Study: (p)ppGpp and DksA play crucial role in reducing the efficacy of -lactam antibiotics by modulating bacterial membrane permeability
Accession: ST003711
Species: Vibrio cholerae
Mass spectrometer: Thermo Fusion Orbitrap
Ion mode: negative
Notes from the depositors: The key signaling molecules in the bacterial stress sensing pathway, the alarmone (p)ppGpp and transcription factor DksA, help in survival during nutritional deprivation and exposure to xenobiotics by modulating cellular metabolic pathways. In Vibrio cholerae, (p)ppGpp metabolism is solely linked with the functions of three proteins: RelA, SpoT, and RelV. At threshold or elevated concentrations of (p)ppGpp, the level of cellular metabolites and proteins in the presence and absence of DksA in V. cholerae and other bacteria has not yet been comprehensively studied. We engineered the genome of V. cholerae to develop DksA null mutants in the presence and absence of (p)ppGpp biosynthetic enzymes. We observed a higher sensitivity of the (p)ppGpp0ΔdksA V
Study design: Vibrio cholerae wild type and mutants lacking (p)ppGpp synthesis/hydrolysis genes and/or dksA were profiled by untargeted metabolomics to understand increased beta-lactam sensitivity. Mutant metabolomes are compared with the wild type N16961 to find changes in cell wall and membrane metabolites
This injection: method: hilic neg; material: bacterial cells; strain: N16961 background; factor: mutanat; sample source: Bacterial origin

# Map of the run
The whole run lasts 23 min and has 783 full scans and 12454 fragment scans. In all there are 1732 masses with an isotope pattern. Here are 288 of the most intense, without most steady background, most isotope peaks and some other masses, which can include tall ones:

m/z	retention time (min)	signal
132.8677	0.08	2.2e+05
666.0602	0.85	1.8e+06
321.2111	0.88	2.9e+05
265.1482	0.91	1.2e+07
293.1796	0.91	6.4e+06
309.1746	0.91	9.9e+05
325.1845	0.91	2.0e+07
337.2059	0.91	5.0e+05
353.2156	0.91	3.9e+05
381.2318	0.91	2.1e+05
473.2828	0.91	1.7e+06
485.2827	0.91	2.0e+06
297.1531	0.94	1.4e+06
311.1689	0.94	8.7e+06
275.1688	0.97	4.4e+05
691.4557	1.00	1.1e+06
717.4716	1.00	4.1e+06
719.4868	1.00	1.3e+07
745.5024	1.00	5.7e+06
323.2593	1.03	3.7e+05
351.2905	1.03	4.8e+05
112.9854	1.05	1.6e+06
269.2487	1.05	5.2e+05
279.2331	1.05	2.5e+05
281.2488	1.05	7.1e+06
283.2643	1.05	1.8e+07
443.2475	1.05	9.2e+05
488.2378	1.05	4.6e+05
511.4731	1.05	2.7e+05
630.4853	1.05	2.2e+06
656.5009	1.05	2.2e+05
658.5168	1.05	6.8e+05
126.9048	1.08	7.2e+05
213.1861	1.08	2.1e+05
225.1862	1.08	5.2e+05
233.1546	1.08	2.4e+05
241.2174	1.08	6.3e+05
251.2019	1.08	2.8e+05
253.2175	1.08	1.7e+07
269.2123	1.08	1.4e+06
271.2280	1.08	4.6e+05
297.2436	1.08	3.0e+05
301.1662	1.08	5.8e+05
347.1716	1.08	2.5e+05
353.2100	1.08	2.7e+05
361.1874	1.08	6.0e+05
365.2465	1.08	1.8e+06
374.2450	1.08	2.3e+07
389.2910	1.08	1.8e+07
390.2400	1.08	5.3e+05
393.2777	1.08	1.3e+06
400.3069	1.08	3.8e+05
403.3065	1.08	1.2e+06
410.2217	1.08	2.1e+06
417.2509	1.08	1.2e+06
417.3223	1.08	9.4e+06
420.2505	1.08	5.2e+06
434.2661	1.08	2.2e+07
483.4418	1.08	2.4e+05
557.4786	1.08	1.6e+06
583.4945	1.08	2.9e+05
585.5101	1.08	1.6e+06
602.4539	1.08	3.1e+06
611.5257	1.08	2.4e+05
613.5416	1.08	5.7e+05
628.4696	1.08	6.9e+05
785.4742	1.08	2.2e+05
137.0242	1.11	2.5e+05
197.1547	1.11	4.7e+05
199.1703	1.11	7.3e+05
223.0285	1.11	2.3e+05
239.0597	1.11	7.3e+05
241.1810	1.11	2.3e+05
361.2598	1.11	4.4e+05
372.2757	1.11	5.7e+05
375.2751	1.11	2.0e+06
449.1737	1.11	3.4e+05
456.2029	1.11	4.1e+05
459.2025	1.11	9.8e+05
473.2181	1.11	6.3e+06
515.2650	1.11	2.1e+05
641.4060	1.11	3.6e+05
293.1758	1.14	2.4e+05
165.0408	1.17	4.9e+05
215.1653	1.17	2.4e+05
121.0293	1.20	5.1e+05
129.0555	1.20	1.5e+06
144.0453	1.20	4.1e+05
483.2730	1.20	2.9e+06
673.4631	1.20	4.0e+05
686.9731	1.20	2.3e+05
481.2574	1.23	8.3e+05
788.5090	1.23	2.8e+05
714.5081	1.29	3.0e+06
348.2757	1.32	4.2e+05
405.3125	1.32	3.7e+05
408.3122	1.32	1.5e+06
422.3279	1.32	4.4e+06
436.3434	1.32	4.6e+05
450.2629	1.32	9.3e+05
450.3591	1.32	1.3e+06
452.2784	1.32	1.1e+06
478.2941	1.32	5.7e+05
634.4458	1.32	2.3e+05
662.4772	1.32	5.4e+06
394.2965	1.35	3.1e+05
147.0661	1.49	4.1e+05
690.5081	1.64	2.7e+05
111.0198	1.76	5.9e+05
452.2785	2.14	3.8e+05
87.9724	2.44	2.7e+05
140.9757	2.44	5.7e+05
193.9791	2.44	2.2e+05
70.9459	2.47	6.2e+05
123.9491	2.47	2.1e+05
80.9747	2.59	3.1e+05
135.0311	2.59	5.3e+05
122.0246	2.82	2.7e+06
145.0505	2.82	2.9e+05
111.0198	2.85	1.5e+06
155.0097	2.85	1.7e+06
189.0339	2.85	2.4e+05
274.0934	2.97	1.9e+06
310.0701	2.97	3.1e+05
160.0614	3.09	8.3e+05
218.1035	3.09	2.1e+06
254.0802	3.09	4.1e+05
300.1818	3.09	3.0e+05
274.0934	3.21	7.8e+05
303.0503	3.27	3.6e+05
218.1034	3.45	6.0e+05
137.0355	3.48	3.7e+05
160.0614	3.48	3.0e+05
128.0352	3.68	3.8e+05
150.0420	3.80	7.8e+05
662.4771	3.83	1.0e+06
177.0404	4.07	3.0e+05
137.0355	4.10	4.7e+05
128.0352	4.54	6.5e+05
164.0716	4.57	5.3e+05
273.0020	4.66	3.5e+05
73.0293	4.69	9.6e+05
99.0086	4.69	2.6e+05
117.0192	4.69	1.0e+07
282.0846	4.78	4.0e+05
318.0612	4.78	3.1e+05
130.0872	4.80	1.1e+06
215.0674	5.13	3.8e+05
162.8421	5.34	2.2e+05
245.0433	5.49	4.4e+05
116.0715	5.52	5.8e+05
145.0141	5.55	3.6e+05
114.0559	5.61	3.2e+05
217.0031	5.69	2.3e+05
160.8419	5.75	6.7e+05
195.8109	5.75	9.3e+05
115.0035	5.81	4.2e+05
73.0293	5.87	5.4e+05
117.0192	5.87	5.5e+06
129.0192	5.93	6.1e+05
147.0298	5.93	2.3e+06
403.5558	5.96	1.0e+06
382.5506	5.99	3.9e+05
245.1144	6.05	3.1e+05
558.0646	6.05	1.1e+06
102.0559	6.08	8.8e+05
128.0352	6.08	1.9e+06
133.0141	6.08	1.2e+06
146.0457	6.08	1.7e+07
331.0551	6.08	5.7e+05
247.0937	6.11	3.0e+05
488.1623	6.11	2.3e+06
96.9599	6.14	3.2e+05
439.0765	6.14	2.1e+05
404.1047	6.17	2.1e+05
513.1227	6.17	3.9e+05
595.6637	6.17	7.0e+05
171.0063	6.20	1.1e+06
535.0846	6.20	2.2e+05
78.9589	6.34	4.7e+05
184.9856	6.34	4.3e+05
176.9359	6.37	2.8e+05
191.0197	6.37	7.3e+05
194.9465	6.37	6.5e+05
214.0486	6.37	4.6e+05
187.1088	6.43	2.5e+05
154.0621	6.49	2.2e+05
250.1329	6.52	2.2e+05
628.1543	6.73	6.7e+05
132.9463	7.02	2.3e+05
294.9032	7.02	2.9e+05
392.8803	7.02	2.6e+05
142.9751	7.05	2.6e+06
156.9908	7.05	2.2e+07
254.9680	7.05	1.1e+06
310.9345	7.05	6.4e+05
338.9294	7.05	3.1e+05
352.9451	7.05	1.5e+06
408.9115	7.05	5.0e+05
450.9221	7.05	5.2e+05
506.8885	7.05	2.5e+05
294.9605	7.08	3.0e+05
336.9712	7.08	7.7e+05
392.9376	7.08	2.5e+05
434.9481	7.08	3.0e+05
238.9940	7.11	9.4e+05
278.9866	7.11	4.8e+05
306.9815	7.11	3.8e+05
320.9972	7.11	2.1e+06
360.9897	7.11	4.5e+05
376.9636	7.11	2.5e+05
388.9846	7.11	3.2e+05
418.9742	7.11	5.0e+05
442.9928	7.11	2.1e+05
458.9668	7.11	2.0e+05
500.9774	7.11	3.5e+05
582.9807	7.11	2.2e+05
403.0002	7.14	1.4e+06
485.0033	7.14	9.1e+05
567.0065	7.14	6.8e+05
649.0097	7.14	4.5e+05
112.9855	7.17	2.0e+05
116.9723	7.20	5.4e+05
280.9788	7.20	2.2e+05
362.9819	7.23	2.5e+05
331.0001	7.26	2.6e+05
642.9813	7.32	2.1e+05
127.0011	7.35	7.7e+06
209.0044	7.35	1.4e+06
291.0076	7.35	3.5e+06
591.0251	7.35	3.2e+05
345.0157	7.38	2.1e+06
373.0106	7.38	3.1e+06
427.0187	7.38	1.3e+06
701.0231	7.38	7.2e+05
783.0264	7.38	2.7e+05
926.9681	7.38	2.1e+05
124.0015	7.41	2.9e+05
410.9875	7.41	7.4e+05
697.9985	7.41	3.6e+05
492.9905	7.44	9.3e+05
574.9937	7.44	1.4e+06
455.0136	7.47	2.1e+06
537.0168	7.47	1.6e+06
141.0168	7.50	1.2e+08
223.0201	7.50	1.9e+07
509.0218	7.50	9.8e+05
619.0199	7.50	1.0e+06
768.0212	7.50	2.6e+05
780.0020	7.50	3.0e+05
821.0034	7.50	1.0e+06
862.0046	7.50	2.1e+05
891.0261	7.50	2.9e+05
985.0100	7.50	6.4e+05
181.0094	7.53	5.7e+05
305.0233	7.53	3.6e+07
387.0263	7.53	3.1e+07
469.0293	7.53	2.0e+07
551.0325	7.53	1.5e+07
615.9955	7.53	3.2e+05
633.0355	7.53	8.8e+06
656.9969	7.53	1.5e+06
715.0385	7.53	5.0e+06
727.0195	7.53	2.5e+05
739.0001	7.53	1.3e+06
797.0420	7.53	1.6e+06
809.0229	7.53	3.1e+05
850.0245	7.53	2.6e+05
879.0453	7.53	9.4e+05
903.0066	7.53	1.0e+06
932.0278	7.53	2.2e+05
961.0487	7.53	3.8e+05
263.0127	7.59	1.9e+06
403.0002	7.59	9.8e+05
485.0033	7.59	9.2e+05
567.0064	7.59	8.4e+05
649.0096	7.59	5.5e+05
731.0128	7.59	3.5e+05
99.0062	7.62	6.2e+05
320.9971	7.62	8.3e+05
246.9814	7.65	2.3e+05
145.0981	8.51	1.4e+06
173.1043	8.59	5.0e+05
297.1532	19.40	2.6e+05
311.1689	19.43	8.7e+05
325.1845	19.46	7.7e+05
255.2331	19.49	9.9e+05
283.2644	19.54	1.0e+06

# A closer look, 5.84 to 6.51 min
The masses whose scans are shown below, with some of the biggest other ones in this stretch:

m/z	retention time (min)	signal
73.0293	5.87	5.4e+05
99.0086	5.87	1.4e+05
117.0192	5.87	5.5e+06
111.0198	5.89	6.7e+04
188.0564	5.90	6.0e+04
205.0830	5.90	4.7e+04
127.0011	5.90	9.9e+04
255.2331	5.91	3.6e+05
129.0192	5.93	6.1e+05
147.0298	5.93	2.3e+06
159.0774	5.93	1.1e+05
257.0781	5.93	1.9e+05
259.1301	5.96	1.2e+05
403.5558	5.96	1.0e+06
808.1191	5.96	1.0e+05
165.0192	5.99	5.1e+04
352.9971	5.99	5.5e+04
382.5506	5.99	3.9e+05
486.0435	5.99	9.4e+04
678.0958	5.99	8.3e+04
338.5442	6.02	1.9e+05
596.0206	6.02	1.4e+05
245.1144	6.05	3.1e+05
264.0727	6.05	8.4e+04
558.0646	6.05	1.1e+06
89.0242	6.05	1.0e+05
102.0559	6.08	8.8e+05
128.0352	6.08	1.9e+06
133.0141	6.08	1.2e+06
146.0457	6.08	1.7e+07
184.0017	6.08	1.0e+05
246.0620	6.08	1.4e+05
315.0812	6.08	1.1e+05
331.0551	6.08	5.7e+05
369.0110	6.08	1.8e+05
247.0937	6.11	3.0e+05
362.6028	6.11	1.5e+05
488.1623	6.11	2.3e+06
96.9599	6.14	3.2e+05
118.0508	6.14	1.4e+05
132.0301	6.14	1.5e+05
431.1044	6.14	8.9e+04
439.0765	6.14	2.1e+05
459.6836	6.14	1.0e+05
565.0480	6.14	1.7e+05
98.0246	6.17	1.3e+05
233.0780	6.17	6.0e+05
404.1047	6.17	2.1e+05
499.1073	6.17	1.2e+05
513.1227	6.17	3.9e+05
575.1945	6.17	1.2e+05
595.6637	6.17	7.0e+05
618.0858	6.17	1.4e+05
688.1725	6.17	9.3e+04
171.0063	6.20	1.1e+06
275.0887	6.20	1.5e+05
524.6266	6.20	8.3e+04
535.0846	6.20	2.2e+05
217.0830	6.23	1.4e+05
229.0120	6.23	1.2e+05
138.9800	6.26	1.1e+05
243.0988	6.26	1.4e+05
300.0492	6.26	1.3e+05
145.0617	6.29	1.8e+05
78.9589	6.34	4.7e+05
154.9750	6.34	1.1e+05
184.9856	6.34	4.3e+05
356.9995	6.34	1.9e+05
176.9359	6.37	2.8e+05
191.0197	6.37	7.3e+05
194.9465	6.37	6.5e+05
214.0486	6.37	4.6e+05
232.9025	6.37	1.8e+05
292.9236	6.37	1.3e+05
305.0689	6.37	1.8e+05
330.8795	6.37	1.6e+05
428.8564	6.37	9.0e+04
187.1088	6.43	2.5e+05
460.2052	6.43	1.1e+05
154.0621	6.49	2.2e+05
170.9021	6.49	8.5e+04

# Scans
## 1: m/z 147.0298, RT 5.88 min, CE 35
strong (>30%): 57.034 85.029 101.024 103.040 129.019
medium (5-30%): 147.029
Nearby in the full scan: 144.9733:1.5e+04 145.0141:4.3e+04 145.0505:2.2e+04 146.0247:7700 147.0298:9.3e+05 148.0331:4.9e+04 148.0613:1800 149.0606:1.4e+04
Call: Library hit: 2-Hydroxyglutaric acid; C5H8O5; [M-H]-; O=C(O)CCC(O)C(=O)O. The isomer 3-Hydroxyglutaric acid (O=C(O)CC(O)CC(=O)O) fits about as well. Compound class: Hydroxy acids and derivatives.
Peaks: 57.034 C3H5O-; 85.029 C4H5O2-; 101.024 C4H5O3-; 103.040 C4H7O3-; 129.019 C5H5O4-; 147.029 C5H7O5- (precursor)

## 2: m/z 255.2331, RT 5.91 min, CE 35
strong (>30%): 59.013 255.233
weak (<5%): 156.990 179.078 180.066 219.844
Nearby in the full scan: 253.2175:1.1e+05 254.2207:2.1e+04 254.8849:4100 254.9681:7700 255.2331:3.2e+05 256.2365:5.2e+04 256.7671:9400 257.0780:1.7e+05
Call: Ion formula C16H31O2-; adduct and structure open. May be an in-source fragment. (p = 1.00).
Peaks: 59.013 C2H3O2-; 255.233 C16H31O2- (precursor)

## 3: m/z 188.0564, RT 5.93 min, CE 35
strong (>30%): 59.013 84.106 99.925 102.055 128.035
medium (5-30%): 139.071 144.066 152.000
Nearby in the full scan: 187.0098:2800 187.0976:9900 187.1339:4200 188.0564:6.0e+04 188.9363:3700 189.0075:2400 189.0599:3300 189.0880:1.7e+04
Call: Ion formula C7H10NO5-; adduct and structure open. (p = 1.00).
Peaks: 59.013 C2H3O2-; 102.055 C4H8NO2-; 128.035 C5H6NO3-; 144.066 C6H10NO3-

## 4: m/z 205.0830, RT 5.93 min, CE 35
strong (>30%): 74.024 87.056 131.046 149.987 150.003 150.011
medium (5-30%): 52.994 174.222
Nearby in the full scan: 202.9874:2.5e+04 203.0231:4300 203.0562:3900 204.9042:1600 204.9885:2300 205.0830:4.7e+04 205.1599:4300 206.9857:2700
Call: Best ion formula, uncertain: C7H13N2O5-. (p = 0.67).
Peaks: 74.024 C2H4NO2-; 87.056 C3H7N2O-; 131.046 C4H7N2O3-

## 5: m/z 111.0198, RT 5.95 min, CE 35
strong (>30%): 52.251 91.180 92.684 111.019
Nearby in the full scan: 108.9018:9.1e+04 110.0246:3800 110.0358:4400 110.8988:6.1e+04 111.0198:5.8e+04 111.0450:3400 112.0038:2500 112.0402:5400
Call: Reads as inorganic or metal-containing ion. A better scan would help confirm this. (p = 0.78) The spectrum may be mixed.

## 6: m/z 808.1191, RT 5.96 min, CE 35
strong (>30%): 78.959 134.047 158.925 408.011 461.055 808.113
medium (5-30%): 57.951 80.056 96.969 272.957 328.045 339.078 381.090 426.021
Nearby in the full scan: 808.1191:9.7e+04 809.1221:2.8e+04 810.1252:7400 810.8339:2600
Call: Acetyl-CoA, C23H38N7O17P3S, [M-H]-, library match (level 2). SMILES CC(=O)SCCNC(=O)CCNC(=O)C(O)C(C)(C)COP(=O)(O)OP(=O)(O)OCC1OC(n2cnc3c(N)ncnc32)C(O)C1OP(=O)(O)O. Belongs to Lipids and lipid-like molecules / Fatty Acyls.
Peaks: 78.959 O3P- metaphosphate; 134.047 C5H4N5- deprotonated adenine; 808.113 C23H37N7O17P3S- (precursor)

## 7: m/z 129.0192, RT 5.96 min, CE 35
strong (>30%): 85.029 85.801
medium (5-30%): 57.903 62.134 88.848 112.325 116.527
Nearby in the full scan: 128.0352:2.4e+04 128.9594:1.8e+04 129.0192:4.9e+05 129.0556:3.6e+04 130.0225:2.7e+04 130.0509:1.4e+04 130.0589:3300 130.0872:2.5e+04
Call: Comes out with scan 1, whose fragments include this mass, so it may be a piece broken off in the ion source. Without that clue: Ion C5H5O4-, likely [M-H]- of C5H6O4; structure open. Some main peaks are unassigned, so the spectrum may be mixed.

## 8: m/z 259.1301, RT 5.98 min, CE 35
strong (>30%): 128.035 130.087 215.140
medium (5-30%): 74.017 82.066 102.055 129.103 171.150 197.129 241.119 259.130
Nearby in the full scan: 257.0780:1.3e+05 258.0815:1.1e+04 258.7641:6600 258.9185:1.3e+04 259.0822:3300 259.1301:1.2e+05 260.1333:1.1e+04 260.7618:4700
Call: Tentatively Leu-Glu, CC(C)CC(N)C(=O)NC(CCC(=O)O)C(=O)O or a related isomer (C11H20N2O5, [M-H]-). (p = 0.69). Class: Carboxylic acids and derivatives.
Peaks: 82.066 C5H8N-; 102.055 C4H8NO2-; 128.035 C5H6NO3-; 129.103 C6H13N2O-; 130.087 C6H12NO2-; 171.150 C9H19N2O-; 197.129 C10H17N2O2-; 215.140 C10H19N2O3-; 241.119 C11H17N2O4-; 259.130 C11H19N2O5- (precursor)
Ranked candidates for C11H20N2O5 [M-H]-: Leu-Glu, CC(C)CC(N)C(=O)NC(CCC(=O)O)C(=O)O, p=0.10; Isoleucylglutamate, CCC(C)C(N)C(=O)NC(CCC(=O)O)C(=O)O, p=0.07; something else, p=0.83

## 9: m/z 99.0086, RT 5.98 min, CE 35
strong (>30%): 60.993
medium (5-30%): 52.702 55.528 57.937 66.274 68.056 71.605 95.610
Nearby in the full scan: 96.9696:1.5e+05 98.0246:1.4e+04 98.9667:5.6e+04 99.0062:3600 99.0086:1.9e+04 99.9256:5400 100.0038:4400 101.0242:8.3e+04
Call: Best ion formula, uncertain: C4H3O3-. A better scan would help confirm this. Some main peaks are unassigned, so the spectrum may be mixed. The spectrum may be mixed.

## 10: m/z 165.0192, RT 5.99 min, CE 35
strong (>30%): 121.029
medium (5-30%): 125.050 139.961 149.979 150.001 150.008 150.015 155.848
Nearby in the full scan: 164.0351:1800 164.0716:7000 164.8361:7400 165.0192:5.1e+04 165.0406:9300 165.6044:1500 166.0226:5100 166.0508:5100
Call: Ion C8H5O4-, likely [M-H]- of C8H6O4; structure open. Some main peaks are unassigned, so the spectrum may be mixed.

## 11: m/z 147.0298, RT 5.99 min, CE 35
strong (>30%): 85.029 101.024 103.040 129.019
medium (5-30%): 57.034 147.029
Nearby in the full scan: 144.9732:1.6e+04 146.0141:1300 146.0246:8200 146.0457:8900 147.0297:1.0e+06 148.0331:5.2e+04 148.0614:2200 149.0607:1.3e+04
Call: [M-H]-, C5H8O5, O=C(O)CCC(O)C(=O)O, 2-Hydroxyglutaric acid [level 2] The spectrum does not separate it from 3-Hydroxyglutaric acid (O=C(O)CC(O)CC(=O)O). Belongs to Hydroxy acids and derivatives.
Peaks: 57.034 C3H5O-; 85.029 C4H5O2-; 101.024 C4H5O3-; 103.040 C4H7O3-; 129.019 C5H5O4-; 147.029 C5H7O5- (precursor)

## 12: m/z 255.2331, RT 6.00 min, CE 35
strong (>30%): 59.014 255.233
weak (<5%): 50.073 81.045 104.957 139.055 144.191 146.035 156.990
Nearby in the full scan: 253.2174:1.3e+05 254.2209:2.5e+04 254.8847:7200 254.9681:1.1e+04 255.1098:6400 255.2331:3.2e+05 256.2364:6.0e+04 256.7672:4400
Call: Ion formula C16H31O2-; adduct and structure open. May be an in-source fragment. (p = 0.98).
Peaks: 59.014 C2H3O2-; 255.233 C16H31O2- (precursor)

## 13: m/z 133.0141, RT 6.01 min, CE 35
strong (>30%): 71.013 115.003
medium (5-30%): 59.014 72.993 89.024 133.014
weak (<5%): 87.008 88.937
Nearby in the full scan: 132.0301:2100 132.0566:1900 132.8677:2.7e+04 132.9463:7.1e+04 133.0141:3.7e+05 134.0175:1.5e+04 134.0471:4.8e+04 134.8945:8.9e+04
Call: Level 2: Malic acid | C4H6O5 | [M-H]- | O=C(O)CC(O)C(=O)O. Class: Organic acids and derivatives > Hydroxy acids and derivatives.
Peaks: 59.014 C2H3O2- acetate or sugar cross-ring ion; 71.013 C3H3O2-; 72.993 C2HO3-; 87.008 C3H3O3-; 89.024 C3H5O3-; 115.003 C4H3O4-; 133.014 C4H5O5- (precursor)

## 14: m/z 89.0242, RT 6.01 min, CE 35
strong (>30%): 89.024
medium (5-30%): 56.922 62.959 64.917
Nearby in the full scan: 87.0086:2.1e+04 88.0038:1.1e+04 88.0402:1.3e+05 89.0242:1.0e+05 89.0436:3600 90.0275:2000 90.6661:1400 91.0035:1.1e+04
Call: Best ion formula, uncertain: C3H5O3-. A better scan would help confirm this.

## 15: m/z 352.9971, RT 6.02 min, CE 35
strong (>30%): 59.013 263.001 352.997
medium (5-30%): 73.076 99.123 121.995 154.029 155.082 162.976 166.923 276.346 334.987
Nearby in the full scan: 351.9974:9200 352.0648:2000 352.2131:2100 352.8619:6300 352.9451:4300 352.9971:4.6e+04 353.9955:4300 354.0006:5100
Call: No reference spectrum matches. No formula scored well.

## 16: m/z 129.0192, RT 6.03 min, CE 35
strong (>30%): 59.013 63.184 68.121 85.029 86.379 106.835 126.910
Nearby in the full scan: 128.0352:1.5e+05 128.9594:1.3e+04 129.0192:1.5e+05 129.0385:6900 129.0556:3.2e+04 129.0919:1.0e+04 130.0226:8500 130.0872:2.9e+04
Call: Appears at about the same time as scan 1, which has this ion among its fragments, so it may be a piece formed before the scan. Without that clue: Best ion formula, uncertain: C5H5O4-. Some main peaks are unassigned, so the spectrum may be mixed.

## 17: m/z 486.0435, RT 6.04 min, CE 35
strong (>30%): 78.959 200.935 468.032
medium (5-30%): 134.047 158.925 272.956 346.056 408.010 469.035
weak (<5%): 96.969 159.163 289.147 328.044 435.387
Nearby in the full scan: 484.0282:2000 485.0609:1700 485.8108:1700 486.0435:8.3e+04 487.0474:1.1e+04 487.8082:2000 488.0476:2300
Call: Ion C12H18N5O12P2-, likely [M-H]- of C12H19N5O12P2; structure open. (p = 0.93). Class: Purine nucleotides.
Peaks: 78.959 O3P-; 96.969 H2O4P-; 134.047 C5H4N5-; 200.935 C2H3O7P2-; 272.956 C5H7O9P2-; 328.044 C10H11N5O6P-; 408.010 C10H12N5O9P2-; 468.032 C12H16N5O11P2-
Ranked candidates for C12H19N5O12P2 [M-H]-: Nc1ncnc2c1ncn2C1OC(COP(=O)(O)OP(=O)(O)OCC(O)O)C(O)C1O (in silico), p=0.13; something else, p=0.87

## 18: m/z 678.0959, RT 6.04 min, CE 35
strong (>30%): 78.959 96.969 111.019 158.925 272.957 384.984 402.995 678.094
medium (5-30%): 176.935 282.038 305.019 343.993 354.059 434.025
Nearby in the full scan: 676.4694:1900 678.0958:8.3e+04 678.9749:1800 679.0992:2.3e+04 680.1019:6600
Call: Ion formula C20H30N3O19P2-; adduct and structure open. (p = 1.00). Class: Pyrimidine nucleotides.
Peaks: 78.959 O3P-; 96.969 H2O4P-; 111.019 C4H3N2O2-; 282.038 C8H13NO8P-; 354.059 C11H17NO10P-; 434.025 C11H18NO13P2-; 678.094 C20H30N3O19P2- (precursor)

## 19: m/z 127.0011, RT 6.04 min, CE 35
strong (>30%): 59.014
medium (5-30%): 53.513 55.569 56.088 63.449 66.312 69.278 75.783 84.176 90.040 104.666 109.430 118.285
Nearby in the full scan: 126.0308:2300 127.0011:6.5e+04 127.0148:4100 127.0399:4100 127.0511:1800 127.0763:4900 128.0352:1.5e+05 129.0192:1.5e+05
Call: Best ion formula, uncertain: C3H4NaO4-. Another ion of the same compound would help confirm this. (p = 0.57).
Peaks: 59.014 C2H3O2-

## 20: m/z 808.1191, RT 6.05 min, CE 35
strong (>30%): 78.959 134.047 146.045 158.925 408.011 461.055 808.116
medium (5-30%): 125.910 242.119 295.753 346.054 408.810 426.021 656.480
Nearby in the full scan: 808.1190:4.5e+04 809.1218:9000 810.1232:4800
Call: Acetyl-CoA, CC(=O)SCCNC(=O)CCNC(=O)C(O)C(C)(C)COP(=O)(O)OP(=O)(O)OCC1OC(n2cnc3c(N)ncnc32)C(O)C1OP(=O)(O)O; C23H38N7O17P3S, [M-H]-. No standard was run. (p = 0.90). Class: Fatty Acyls.
Peaks: 78.959 O3P- metaphosphate; 134.047 C5H4N5- deprotonated adenine; 146.045 C5H8NO4-; 808.116 C23H37N7O17P3S- (precursor)
Ranked candidates for C23H38N7O17P3S [M-H]-: Acetyl-CoA, CC(=O)SCCNC(=O)CCNC(=O)C(O)C(C)(C)COP(=O)(O)OP(=O)(O)OCC1OC(n2cnc3c(N)ncnc32)C(O)C1OP(=O)(O)O, p=0.90; something else, p=0.10

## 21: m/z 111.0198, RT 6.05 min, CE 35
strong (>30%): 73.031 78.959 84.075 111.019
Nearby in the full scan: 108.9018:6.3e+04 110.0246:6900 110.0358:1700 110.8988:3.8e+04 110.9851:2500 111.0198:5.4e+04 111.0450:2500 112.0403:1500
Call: Best ion formula, uncertain: C4H3N2O2-. May be an in-source fragment. Some main peaks are unassigned, so the spectrum may be mixed.

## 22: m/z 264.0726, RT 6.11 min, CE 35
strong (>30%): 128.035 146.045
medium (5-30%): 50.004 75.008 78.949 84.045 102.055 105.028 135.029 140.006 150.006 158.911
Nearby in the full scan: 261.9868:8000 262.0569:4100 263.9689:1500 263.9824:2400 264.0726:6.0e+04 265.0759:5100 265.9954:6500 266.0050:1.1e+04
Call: Ion C9H14NO8-, likely [M-H]- of C9H15NO8; structure open. (p = 0.94). Class: Carboxylic acids and derivatives.
Peaks: 50.004 C3N-; 75.008 C2H3O3-; 84.045 C4H6NO-; 102.055 C4H8NO2-; 128.035 C5H6NO3-; 135.029 C4H7O5-; 146.045 C5H8NO4-
Ranked candidates for C9H15NO8 [M-H]-: O=C(O)CCC(NC(=O)C(O)C(O)CO)C(=O)O (in silico), p=0.14; something else, p=0.86

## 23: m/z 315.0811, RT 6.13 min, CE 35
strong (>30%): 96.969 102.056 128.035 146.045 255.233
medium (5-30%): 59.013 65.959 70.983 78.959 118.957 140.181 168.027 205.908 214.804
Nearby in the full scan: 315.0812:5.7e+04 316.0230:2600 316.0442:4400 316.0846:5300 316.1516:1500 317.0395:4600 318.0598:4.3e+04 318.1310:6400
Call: Ion formula C10H16N2NaO8-; adduct and structure open. (p = 0.98). Class: Carboxylic acids and derivatives. Another ion of the same compound would help confirm this.
Peaks: 59.013 C2H3O2-; 102.056 C4H8NO2-; 128.035 C5H6NO3-; 146.045 C5H8NO4-; 168.027 C5H7NNaO4-

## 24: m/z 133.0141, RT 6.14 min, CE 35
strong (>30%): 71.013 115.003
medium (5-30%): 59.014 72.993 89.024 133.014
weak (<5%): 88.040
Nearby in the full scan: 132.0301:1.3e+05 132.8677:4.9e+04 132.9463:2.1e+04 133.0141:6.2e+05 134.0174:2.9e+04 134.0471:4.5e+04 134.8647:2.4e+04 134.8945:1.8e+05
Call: Ion formula C4H5O5-; adduct and structure open. (p = 1.00). Class: Hydroxy acids and derivatives.
Peaks: 59.014 C2H3O2-; 71.013 C3H3O2-; 72.993 C2HO3-; 89.024 C3H5O3-; 115.003 C4H3O4-; 133.014 C4H5O5- (precursor)

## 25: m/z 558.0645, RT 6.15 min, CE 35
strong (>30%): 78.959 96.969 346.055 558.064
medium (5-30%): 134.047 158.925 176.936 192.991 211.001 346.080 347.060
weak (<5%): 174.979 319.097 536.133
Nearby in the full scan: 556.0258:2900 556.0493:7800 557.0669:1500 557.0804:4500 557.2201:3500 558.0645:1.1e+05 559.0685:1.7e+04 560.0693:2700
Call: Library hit: Adenosine 5'-diphosphoribose; C15H23N5O14P2; [M-H]-; Nc1ncnc2c1ncn2C1OC(COP(=O)(O)OP(=O)(O)OCC2OC(O)C(O)C2O)C(O)C1O. The isomer Nc1ncnc2c1ncn2C1OC(COP(=O)(O)OP(=O)(O)OCC(O)C(O)C(O)C=O)C(O)C1O fits about as well. Belongs to Nucleosides, nucleotides, and analogues > Purine nucleotides.
Peaks: 78.959 O3P-; 96.969 H2O4P-; 134.047 C5H4N5-; 174.979 C5H4O5P-; 211.001 C5H8O7P-; 346.055 C10H13N5O7P-; 558.064 C15H22N5O14P2- (precursor)

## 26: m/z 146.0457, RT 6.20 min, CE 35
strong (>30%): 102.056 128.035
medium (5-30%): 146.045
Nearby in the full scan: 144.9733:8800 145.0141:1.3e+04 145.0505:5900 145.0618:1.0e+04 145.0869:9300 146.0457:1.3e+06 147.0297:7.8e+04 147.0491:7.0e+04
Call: Ion formula C5H8NO4-; adduct and structure open. (p = 1.00). Class: Carboxylic acids and derivatives.
Peaks: 102.056 C4H8NO2-; 128.035 C5H6NO3-; 146.045 C5H8NO4- (precursor)

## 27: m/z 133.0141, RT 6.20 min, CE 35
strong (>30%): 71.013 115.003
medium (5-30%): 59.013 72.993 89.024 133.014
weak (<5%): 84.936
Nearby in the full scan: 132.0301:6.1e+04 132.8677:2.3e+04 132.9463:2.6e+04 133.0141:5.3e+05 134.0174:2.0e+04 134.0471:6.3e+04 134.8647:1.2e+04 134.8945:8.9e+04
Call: Ion formula C4H5O5-; adduct and structure open. (p = 1.00). Class: Hydroxy acids and derivatives.
Peaks: 59.013 C2H3O2-; 71.013 C3H3O2-; 72.993 C2HO3-; 89.024 C3H5O3-; 115.003 C4H3O4-; 133.014 C4H5O5- (precursor)

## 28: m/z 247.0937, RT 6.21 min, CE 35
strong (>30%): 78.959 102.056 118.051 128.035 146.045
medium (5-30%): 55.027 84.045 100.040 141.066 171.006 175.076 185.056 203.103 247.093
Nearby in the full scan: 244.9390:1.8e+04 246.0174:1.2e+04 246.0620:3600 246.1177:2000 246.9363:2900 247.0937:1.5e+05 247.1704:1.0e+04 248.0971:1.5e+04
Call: Ion C9H15N2O6-, likely [M-H]- of C9H16N2O6; structure open. (p = 0.98). Class: Carboxylic acids and derivatives.
Peaks: 84.045 C4H6NO-; 100.040 C4H6NO2-; 102.056 C4H8NO2-; 118.051 C4H8NO3-; 128.035 C5H6NO3-; 141.066 C6H9N2O2-; 146.045 C5H8NO4-; 185.056 C7H9N2O4-; 203.103 C8H15N2O4-; 247.093 C9H15N2O6- (precursor)
Ranked candidates for C9H16N2O6 [M-H]-: Thr-Glu, CC(O)C(N)C(=O)NC(CCC(=O)O)C(=O)O, p=0.18; CC(OC(=O)C(N)CCC(=O)O)C(N)C(=O)O, p=0.04; something else, p=0.78

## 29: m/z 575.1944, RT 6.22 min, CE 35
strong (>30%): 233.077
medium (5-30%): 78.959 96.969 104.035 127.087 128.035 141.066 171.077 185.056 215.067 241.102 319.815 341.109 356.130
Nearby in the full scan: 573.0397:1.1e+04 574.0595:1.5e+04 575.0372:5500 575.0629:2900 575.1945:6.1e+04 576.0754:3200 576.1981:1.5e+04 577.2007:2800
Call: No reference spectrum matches. No formula scored well.

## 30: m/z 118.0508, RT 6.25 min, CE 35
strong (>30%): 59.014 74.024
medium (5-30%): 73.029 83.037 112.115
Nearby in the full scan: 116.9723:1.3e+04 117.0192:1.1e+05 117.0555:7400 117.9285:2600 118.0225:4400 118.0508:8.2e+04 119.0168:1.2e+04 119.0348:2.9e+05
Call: Comes out with scan 28, whose fragments include this mass, so it may be a piece formed before the scan. Going by this scan only: Ion C4H8NO3-, likely [M-H]- of C4H9NO3; structure open. (p = 0.93). Class: Carboxylic acids and derivatives.
Peaks: 59.014 C2H3O2-; 73.029 C3H5O2-; 74.024 C2H4NO2-
Ranked candidates for C4H9NO3 [M-H]-: threonine, CC(O)C(N)C(=O)O, p=0.43; N-hydroxy-N-(2-hydroxyethyl)acetamide, CC(=O)N(O)CCO, p=0.09; .gamma.-Amino-.beta.-hydroxybutyric acid, NCC(O)CC(=O)O, p=0.08; N-ethoxy-N-hydroxyacetamide, CCON(O)C(C)=O, p=0.08; N-hydroxy-N-(1-hydroxyethyl)acetamide, CC(=O)N(O)C(C)O, p=0.05; something else, p=0.27

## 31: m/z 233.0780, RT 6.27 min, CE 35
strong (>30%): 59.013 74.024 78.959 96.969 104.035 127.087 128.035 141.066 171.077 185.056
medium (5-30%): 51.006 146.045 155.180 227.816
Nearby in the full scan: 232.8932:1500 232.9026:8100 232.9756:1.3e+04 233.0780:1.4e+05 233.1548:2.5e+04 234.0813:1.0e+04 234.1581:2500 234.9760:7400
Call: Ion C8H13N2O6-, likely [M-H]- of C8H14N2O6; structure open. (p = 0.97). Class: Carboxylic acids and derivatives.
Peaks: 59.013 C2H3O2-; 74.024 C2H4NO2-; 104.035 C3H6NO3-; 127.087 C6H11N2O-; 128.035 C5H6NO3-; 141.066 C6H9N2O2-; 146.045 C5H8NO4-; 171.077 C7H11N2O3-; 185.056 C7H9N2O4-
Ranked candidates for C8H14N2O6 [M-H]-: NC(CCC(=O)NC(CO)C(=O)O)C(=O)O, p=0.42; H-glu-ser-oh, NC(CCC(=O)O)C(=O)NC(CO)C(=O)O, p=0.24; something else, p=0.34

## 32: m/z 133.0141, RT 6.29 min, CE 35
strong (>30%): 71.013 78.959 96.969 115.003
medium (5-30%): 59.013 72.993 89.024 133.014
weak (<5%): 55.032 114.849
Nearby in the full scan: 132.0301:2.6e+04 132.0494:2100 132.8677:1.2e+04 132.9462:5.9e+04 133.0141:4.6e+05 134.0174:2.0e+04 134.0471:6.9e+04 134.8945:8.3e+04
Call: Ion formula C4H5O5-; adduct and structure open. (p = 1.00).
Peaks: 59.013 C2H3O2-; 71.013 C3H3O2-; 72.993 C2HO3-; 89.024 C3H5O3-; 115.003 C4H3O4-; 133.014 C4H5O5- (precursor)

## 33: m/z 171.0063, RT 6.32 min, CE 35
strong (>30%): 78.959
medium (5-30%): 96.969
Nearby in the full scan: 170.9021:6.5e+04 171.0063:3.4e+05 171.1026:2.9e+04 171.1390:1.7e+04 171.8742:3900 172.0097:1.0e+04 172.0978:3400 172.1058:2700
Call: Ion formula C3H8O6P-; adduct and structure open. (p = 0.99).
Peaks: 78.959 O3P-; 96.969 H2O4P-

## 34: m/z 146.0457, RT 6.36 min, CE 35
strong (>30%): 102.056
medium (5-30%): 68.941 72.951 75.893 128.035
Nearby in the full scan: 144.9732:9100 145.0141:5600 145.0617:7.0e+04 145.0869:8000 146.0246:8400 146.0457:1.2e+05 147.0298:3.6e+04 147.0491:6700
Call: Ion C5H8NO4-, likely [M-H]- of C5H9NO4; structure open. (p = 0.95).
Peaks: 102.056 C4H8NO2-; 128.035 C5H6NO3-
Ranked candidates for C5H9NO4 [M-H]-: glutamic acid, NC(CCC(=O)O)C(=O)O, p=0.21; threo-beta-Methylaspartic acid, CC(C(=O)O)C(N)C(=O)O, p=0.04; something else, p=0.75

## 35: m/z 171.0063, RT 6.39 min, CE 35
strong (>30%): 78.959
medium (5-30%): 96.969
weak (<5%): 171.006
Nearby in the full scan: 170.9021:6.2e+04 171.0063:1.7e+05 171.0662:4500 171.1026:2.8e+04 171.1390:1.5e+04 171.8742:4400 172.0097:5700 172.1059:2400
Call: Ion formula C3H8O6P-; adduct and structure open. (p = 1.00).
Peaks: 78.959 O3P-; 96.969 H2O4P-; 171.006 C3H8O6P- (precursor)

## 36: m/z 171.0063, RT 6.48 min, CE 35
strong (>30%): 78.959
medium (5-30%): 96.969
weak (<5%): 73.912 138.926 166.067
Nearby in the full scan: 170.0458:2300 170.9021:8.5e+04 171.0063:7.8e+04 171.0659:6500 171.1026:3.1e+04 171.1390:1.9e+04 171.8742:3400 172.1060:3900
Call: Ion formula C3H8O6P-; adduct and structure open. (p = 1.00).
Peaks: 78.959 O3P-; 96.969 H2O4P-

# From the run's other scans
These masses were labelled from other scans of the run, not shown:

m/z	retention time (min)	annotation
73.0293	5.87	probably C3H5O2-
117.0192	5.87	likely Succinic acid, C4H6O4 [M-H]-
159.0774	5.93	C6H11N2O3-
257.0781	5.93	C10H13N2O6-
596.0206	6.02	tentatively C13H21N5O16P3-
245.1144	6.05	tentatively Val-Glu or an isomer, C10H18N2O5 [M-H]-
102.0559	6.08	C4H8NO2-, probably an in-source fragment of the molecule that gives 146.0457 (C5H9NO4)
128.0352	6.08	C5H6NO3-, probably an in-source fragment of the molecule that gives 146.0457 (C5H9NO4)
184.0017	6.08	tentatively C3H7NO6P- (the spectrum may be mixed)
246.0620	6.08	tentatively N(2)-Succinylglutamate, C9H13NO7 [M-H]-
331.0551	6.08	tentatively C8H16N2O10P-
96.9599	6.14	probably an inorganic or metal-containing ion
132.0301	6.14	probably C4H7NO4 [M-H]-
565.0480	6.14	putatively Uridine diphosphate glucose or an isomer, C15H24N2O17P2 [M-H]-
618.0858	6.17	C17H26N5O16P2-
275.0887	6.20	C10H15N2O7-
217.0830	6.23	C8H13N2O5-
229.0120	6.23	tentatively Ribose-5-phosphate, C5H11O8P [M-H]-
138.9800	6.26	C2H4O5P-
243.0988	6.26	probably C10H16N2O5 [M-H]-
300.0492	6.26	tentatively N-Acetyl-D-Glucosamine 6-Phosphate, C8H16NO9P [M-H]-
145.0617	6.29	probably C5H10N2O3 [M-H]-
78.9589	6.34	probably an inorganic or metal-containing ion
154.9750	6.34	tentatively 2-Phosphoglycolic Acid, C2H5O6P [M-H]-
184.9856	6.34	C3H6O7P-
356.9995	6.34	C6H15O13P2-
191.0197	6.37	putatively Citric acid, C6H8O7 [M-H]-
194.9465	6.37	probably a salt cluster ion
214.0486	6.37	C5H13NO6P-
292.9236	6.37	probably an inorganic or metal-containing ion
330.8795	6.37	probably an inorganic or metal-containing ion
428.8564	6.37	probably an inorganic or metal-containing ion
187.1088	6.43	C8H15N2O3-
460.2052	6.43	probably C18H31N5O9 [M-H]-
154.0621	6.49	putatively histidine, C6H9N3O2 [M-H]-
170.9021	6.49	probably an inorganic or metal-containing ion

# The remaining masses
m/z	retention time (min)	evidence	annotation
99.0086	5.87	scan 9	tentatively C4H3O3- (the spectrum may be mixed)
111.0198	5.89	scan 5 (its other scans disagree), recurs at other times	probably an inorganic or metal-containing ion (perhaps background, or a peak's tail)
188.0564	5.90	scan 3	C7H10NO5-
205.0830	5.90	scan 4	tentatively C7H13N2O5-
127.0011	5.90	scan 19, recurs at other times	tentatively C3H4NaO4- (perhaps background, or a peak's tail)
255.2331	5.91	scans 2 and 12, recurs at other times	C16H31O2- (perhaps background, or a peak's tail)
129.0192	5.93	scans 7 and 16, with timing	C5H5O4-, probably an in-source fragment of the molecule that gives 147.0298 (putatively 2-Hydroxyglutaric acid or an isomer)
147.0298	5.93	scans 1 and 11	putatively 2-Hydroxyglutaric acid or an isomer, C5H8O5 [M-H]-
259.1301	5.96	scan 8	tentatively Leu-Glu or an isomer, C11H20N2O5 [M-H]-
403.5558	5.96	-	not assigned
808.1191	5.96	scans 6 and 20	putatively Acetyl-CoA, C23H38N7O17P3S [M-H]-
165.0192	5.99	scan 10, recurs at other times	probably C8H6O4 [M-H]- (the spectrum may be mixed) (perhaps background, or a peak's tail)
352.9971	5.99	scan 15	not assigned
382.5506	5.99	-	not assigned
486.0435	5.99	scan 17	probably C12H19N5O12P2 [M-H]-
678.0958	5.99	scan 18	C20H30N3O19P2-
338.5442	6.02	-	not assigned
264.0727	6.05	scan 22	probably C9H15NO8 [M-H]-
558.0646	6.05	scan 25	putatively Adenosine 5'-diphosphoribose or an isomer, C15H23N5O14P2 [M-H]-
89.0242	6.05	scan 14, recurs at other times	tentatively C3H5O3- (perhaps background, or a peak's tail)
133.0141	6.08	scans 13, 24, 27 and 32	putatively Malic acid, C4H6O5 [M-H]-
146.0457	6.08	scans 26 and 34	probably C5H9NO4 [M-H]-
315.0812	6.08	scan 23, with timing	probably [2M+Na-2H]- of the molecule that gives 146.0457 (C5H9NO4)
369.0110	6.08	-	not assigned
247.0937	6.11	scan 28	probably C9H16N2O6 [M-H]-
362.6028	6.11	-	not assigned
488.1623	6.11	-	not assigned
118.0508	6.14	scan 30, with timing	C4H8NO3-, probably an in-source fragment of the molecule that gives 247.0937 (C9H16N2O6)
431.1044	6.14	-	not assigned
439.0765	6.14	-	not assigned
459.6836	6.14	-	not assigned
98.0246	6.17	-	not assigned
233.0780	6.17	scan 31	probably C8H14N2O6 [M-H]-
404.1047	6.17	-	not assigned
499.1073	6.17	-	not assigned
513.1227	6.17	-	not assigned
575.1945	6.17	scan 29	not assigned
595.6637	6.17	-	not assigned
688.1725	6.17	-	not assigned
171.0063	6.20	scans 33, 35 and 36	C3H8O6P-
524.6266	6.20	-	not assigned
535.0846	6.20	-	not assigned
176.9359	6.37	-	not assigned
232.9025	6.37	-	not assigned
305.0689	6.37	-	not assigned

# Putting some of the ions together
- At 5.93 min, 2 masses probably come from one molecule, putatively 2-Hydroxyglutaric acid or an isomer (C5H8O5): 147.0298 [M-H]- and 129.0192 fragment.
- At 6.08 min, 4 masses probably come from one molecule, C5H9NO4: 146.0457 [M-H]-, 315.0812 [2M+Na-2H]-, 102.0559 fragment and 128.0352 fragment.
- At 6.11 min, 2 masses probably come from one molecule, C9H16N2O6: 247.0937 [M-H]- and 118.0508 fragment.